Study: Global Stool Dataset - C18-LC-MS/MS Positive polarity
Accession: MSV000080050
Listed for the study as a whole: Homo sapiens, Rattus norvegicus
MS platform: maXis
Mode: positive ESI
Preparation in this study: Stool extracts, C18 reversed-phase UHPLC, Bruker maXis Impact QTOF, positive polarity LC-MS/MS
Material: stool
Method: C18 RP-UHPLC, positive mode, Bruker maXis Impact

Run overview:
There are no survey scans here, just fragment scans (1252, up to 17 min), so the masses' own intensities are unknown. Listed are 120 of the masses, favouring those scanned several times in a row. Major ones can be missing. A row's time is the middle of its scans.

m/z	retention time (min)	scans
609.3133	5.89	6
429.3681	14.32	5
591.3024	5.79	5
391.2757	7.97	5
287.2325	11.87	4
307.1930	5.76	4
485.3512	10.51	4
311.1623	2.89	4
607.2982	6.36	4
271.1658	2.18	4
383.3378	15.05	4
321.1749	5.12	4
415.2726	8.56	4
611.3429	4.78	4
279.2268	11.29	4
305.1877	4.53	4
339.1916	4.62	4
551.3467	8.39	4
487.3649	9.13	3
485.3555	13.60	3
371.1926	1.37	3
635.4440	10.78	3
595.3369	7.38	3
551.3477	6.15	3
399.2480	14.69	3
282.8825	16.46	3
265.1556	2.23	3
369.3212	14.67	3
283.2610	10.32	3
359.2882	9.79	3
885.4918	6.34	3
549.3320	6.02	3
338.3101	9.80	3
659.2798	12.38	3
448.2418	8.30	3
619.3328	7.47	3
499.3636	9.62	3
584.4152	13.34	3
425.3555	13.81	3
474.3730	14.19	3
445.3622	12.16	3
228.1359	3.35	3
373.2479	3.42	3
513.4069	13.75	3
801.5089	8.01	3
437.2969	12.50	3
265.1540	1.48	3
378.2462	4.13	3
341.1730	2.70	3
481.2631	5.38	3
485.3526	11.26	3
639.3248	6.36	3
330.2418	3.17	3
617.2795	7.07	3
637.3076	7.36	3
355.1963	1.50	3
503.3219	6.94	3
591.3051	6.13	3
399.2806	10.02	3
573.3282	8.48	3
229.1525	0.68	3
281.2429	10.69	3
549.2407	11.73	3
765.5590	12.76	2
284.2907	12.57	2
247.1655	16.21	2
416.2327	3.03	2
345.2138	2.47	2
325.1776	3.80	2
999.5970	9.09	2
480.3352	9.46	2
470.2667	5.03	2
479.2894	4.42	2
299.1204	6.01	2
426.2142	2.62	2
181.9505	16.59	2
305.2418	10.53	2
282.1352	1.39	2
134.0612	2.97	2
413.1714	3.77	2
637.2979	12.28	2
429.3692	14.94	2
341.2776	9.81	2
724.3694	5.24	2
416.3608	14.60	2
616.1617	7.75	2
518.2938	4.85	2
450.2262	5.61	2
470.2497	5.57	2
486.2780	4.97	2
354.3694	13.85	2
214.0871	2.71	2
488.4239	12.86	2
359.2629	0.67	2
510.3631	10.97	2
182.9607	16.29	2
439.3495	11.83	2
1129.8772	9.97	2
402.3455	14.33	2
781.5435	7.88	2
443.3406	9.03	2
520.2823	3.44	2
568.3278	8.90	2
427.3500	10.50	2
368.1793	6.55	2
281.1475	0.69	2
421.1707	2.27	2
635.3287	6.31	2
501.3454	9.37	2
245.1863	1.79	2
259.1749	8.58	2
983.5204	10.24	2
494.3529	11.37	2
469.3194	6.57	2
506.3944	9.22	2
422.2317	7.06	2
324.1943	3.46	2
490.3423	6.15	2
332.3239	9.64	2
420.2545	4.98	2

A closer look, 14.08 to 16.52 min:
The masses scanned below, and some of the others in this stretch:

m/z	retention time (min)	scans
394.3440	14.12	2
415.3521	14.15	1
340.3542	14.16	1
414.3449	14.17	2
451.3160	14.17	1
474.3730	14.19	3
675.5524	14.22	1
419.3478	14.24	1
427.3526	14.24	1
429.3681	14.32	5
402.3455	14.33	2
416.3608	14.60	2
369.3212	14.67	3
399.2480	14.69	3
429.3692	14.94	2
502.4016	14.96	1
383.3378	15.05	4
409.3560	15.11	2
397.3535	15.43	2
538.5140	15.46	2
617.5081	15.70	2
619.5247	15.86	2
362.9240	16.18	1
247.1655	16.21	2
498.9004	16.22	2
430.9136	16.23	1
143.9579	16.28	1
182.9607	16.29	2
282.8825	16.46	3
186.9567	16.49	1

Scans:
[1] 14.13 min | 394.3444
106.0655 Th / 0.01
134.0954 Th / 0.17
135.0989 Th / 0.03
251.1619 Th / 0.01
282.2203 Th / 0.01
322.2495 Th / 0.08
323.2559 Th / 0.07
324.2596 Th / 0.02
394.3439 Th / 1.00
[M+H]+ of C28H43N, probably DODPA, CC(C)(C)CC(C)(C)c1ccc(Nc2ccc(C(C)(C)CC(C)(C)C)cc2)cc1. Confidence 0.70. Class: Benzene and substituted derivatives.
Peaks: 394.3439: precursor | 322.2495: C23H32N+ loss of C5H12 | 282.2203: C20H28N+ loss of C8H16 | 134.0954: C9H12N+ | 106.0655: C7H8N+
Possible structures for C28H43N [M+H]+ (probability): DODPA, CC(C)(C)CC(C)(C)c1ccc(Nc2ccc(C(C)(C)CC(C)(C)C)cc2)cc1, p=0.70 | CCCCCC(C)(C)c1ccc(Nc2ccc(C(C)(C)CCCCC)cc2)cc1, p=0.12 | CCC(C)(C)C(C)(C)c1ccc(Nc2ccc(C(C)(C)C(C)(C)CC)cc2)cc1, p=0.04 | other, p=0.14

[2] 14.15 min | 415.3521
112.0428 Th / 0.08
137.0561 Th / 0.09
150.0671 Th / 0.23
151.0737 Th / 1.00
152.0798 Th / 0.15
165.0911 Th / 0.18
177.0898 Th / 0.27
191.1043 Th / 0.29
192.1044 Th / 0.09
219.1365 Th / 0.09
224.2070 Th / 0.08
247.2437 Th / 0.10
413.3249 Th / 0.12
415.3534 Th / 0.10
Ranked ion formulas (unconfirmed): C23H47N2O4+, score 0.24.

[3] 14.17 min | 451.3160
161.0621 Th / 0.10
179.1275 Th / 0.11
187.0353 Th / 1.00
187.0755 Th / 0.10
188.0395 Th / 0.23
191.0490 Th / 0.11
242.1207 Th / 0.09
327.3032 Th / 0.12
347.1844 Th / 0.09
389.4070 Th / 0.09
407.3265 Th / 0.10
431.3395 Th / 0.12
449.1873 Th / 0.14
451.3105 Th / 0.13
Mass differences fit CO2 to 407.3265.

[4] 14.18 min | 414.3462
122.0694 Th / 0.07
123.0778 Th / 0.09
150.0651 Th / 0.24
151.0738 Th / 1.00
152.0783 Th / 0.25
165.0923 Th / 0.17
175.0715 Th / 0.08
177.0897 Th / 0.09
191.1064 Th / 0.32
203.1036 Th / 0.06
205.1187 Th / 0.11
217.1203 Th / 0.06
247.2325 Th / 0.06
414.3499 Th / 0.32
Ranked ion formulas (unconfirmed): C26H44N3O+, score 0.15.

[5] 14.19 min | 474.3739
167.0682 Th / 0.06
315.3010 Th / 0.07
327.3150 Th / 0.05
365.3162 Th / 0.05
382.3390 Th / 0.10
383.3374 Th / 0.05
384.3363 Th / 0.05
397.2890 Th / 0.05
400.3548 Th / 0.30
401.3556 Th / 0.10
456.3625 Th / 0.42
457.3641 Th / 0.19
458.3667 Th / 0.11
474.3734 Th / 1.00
Mass differences fit H2O to 456.3625.

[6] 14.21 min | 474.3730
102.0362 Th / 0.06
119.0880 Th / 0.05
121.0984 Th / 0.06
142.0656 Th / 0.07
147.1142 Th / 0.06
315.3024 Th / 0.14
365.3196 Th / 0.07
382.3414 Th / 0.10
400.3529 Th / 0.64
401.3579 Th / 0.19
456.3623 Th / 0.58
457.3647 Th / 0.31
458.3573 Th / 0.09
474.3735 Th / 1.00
Mass differences fit H2O to 456.3623. Small ions: 142.0656 C10H8N+.

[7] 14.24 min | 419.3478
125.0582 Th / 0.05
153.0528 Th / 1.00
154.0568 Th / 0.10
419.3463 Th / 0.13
Best ion formula, uncertain: C27H47O3+. This scan alone may not settle the call. Much of the strong signal is not assigned to this ion.

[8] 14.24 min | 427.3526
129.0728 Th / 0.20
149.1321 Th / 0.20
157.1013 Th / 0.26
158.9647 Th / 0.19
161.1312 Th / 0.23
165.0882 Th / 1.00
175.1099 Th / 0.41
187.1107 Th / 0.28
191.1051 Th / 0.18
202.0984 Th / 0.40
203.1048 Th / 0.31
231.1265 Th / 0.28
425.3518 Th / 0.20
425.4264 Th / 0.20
Small ions: 157.1013 C12H13+, 149.1321 C11H17+.

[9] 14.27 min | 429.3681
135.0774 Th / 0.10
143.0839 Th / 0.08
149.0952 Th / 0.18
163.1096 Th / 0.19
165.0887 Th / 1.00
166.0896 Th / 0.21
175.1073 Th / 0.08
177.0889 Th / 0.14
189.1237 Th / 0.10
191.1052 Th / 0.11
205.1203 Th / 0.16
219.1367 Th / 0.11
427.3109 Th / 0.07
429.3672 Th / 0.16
Best ion formula, uncertain: C29H49O2+. This scan alone may not settle the call. Much of the strong signal is not assigned to this ion.

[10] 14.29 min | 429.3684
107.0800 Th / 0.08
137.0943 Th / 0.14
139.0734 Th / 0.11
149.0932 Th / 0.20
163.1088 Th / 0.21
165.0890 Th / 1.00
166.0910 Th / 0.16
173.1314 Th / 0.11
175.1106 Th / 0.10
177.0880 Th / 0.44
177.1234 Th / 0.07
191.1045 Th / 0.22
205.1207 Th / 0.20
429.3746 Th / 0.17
Best ion formula, uncertain: C29H49O2+. This scan alone may not settle the call. Much of the strong signal is not assigned to this ion.

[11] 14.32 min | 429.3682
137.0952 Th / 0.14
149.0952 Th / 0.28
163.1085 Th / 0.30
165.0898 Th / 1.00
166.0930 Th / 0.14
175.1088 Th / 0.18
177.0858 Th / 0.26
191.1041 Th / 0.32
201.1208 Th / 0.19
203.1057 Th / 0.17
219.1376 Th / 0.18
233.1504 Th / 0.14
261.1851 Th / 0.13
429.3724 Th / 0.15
Best ion formula, uncertain: C29H49O2+. This scan alone may not settle the call.

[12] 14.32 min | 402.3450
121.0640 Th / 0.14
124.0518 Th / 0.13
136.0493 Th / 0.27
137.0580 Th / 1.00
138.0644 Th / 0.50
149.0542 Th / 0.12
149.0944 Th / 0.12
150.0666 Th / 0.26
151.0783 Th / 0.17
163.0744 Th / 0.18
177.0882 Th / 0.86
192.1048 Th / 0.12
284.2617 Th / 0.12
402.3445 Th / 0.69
Not annotated.

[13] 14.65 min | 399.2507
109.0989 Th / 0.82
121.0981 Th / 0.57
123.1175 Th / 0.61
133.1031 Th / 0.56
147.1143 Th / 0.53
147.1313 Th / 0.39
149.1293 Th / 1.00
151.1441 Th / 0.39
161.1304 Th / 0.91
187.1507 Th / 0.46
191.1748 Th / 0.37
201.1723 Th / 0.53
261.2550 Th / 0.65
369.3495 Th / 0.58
Best ion formula, uncertain: C23H36NaO4+.

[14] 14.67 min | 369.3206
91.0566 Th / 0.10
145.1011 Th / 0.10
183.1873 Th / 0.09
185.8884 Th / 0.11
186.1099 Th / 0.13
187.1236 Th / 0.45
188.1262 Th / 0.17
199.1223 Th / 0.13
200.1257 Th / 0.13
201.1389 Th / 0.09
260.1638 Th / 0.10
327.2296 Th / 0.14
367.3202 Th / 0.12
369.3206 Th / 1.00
Small ions: 145.1011 C11H13+.

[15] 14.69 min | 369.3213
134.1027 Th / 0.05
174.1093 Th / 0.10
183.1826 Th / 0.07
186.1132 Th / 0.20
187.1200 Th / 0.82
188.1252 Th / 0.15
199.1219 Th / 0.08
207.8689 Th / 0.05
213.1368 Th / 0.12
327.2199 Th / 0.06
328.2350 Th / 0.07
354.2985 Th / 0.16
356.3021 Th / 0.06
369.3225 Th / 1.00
Ranked ion formulas (unconfirmed): C20H41N4O2+, score 0.19.

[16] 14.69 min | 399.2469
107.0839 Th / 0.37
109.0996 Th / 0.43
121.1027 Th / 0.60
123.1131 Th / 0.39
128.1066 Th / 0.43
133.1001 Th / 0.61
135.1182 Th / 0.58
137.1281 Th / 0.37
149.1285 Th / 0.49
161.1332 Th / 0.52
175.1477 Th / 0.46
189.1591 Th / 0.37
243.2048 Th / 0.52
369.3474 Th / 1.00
Best ion formula, uncertain: C23H36NaO4+. This scan alone may not settle the call. Much of the strong signal is not assigned to this ion.

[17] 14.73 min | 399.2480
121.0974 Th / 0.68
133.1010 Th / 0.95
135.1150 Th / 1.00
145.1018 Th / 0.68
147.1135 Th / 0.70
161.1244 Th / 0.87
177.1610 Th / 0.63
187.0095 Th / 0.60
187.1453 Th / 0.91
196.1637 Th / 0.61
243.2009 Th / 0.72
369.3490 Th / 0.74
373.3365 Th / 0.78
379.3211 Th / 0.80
Best ion formula, uncertain: C23H36NaO4+. This scan alone may not settle the call. Much of the strong signal is not assigned to this ion.

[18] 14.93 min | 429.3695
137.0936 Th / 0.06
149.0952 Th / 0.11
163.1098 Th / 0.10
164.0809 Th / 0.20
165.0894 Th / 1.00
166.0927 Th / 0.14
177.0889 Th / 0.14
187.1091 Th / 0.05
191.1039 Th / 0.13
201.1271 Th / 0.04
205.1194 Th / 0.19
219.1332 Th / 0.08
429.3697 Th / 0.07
Composition C29H49O2+; not identified further. This scan alone may not settle the call. Confidence 0.92.
Peaks: 429.3697: precursor | 201.1271: C14H17O+ | 165.0894: C10H13O2+ | 149.0952: C10H13O+

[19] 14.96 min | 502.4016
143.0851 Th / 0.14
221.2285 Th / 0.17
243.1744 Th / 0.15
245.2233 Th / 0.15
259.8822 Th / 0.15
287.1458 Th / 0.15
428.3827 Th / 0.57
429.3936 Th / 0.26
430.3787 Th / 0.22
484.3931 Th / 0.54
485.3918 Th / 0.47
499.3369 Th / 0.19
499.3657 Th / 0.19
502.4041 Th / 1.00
Mass differences fit H2O to 484.3931. Small ions: 143.0851 C11H11+.

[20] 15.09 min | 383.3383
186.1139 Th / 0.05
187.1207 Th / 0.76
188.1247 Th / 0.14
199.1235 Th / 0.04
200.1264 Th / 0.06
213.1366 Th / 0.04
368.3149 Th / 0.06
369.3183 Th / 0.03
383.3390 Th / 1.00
Best ion formula, uncertain: C26H43N2+. This scan alone may not settle the call.

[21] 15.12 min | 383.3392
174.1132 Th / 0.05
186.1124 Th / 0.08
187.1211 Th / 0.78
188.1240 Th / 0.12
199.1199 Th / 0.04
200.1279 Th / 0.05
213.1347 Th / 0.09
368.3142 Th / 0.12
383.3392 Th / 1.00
Ranked ion formulas (unconfirmed): C26H43N2+, score 0.09.

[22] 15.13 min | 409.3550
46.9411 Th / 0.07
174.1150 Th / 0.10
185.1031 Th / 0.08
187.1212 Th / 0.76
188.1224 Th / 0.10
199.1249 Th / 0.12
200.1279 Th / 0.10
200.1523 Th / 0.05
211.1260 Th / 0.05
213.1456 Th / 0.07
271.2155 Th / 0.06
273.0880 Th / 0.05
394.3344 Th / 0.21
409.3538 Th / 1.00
Ranked ion formulas (unconfirmed): C28H45N2+, score 0.09.

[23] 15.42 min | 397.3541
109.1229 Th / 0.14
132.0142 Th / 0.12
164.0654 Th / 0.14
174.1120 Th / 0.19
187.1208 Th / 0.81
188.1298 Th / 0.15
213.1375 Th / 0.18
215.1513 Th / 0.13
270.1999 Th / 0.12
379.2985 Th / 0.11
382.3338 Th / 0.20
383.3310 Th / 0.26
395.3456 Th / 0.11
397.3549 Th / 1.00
Unknown.

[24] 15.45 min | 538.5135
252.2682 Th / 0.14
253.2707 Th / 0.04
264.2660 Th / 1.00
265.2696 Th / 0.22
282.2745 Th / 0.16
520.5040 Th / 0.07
Ranked ion formulas (unconfirmed): C36H64N3+, score 0.09.

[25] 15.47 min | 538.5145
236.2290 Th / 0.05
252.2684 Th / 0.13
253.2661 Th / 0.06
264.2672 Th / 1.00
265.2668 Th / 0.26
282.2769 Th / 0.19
Ranked ion formulas (unconfirmed): C34H68NO3+, score 0.29.

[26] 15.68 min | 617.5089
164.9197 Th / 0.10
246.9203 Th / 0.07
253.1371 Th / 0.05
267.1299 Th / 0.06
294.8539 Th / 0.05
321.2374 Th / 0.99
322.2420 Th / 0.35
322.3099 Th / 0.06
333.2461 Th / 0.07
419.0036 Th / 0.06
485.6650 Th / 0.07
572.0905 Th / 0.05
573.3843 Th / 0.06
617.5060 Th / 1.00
Best ion formula, uncertain: C37H70NaO5+. This scan alone may not settle the call. Confidence 0.72.
Peaks: 617.5060: precursor | 321.2374: C18H34NaO3+

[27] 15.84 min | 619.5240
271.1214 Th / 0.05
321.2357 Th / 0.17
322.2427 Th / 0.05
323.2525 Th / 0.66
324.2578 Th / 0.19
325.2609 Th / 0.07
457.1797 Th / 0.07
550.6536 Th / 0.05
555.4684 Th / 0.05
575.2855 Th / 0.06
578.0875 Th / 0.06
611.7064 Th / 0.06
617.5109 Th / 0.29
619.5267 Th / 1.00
Ranked ion formulas (unconfirmed): C34H71N2O7+, score 0.15.

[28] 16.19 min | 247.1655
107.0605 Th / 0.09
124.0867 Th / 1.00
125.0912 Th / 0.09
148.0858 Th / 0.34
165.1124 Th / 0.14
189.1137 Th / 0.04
Best ion formula, uncertain: C12H19N6+. Confidence 0.74.
Peaks: 189.1137: C10H13N4+ loss of C2H6N2 | 165.1124: C8H13N4+ loss of C4H6N2 | 148.0858: C8H10N3+ loss of C4H9N3 | 124.0867: C6H10N3+ loss of C6H9N3 | 107.0605: C6H7N2+ loss of C6H12N4

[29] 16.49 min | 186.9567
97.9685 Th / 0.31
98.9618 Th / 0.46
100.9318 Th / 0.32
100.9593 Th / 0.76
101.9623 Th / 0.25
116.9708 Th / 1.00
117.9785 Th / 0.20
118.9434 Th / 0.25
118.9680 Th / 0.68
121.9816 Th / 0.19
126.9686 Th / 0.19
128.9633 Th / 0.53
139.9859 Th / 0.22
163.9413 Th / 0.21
Reads as inorganic or metal-containing ion. This scan alone may not settle the call. Confidence 0.78.

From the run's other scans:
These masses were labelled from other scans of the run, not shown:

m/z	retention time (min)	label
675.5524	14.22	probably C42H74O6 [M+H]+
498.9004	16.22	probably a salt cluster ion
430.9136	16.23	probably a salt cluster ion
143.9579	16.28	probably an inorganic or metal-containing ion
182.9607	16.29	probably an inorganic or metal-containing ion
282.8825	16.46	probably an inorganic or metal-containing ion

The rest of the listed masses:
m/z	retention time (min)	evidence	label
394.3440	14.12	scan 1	likely DODPA, C28H43N [M+H]+, usually a lab contaminant
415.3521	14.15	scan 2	not assigned
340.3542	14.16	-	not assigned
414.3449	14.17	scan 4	not assigned
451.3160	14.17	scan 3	not assigned
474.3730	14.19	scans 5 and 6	not assigned
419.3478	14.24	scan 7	tentatively C27H47O3+ (the spectrum may be mixed)
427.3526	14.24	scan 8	not assigned
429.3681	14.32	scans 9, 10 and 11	tentatively C29H49O2+ (the spectrum may be mixed)
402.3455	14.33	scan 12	not assigned
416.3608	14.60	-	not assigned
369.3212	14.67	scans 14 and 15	not assigned
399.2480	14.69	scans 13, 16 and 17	tentatively C23H36NaO4+
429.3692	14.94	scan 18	probably C29H49O2+
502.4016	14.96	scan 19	not assigned
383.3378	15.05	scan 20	tentatively C26H43N2+
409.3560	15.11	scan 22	not assigned
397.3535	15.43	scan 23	not assigned
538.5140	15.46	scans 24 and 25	not assigned
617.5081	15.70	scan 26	tentatively C37H70NaO5+
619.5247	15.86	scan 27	not assigned
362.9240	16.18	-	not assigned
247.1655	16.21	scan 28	tentatively C12H19N6+
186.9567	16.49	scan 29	probably an inorganic or metal-containing ion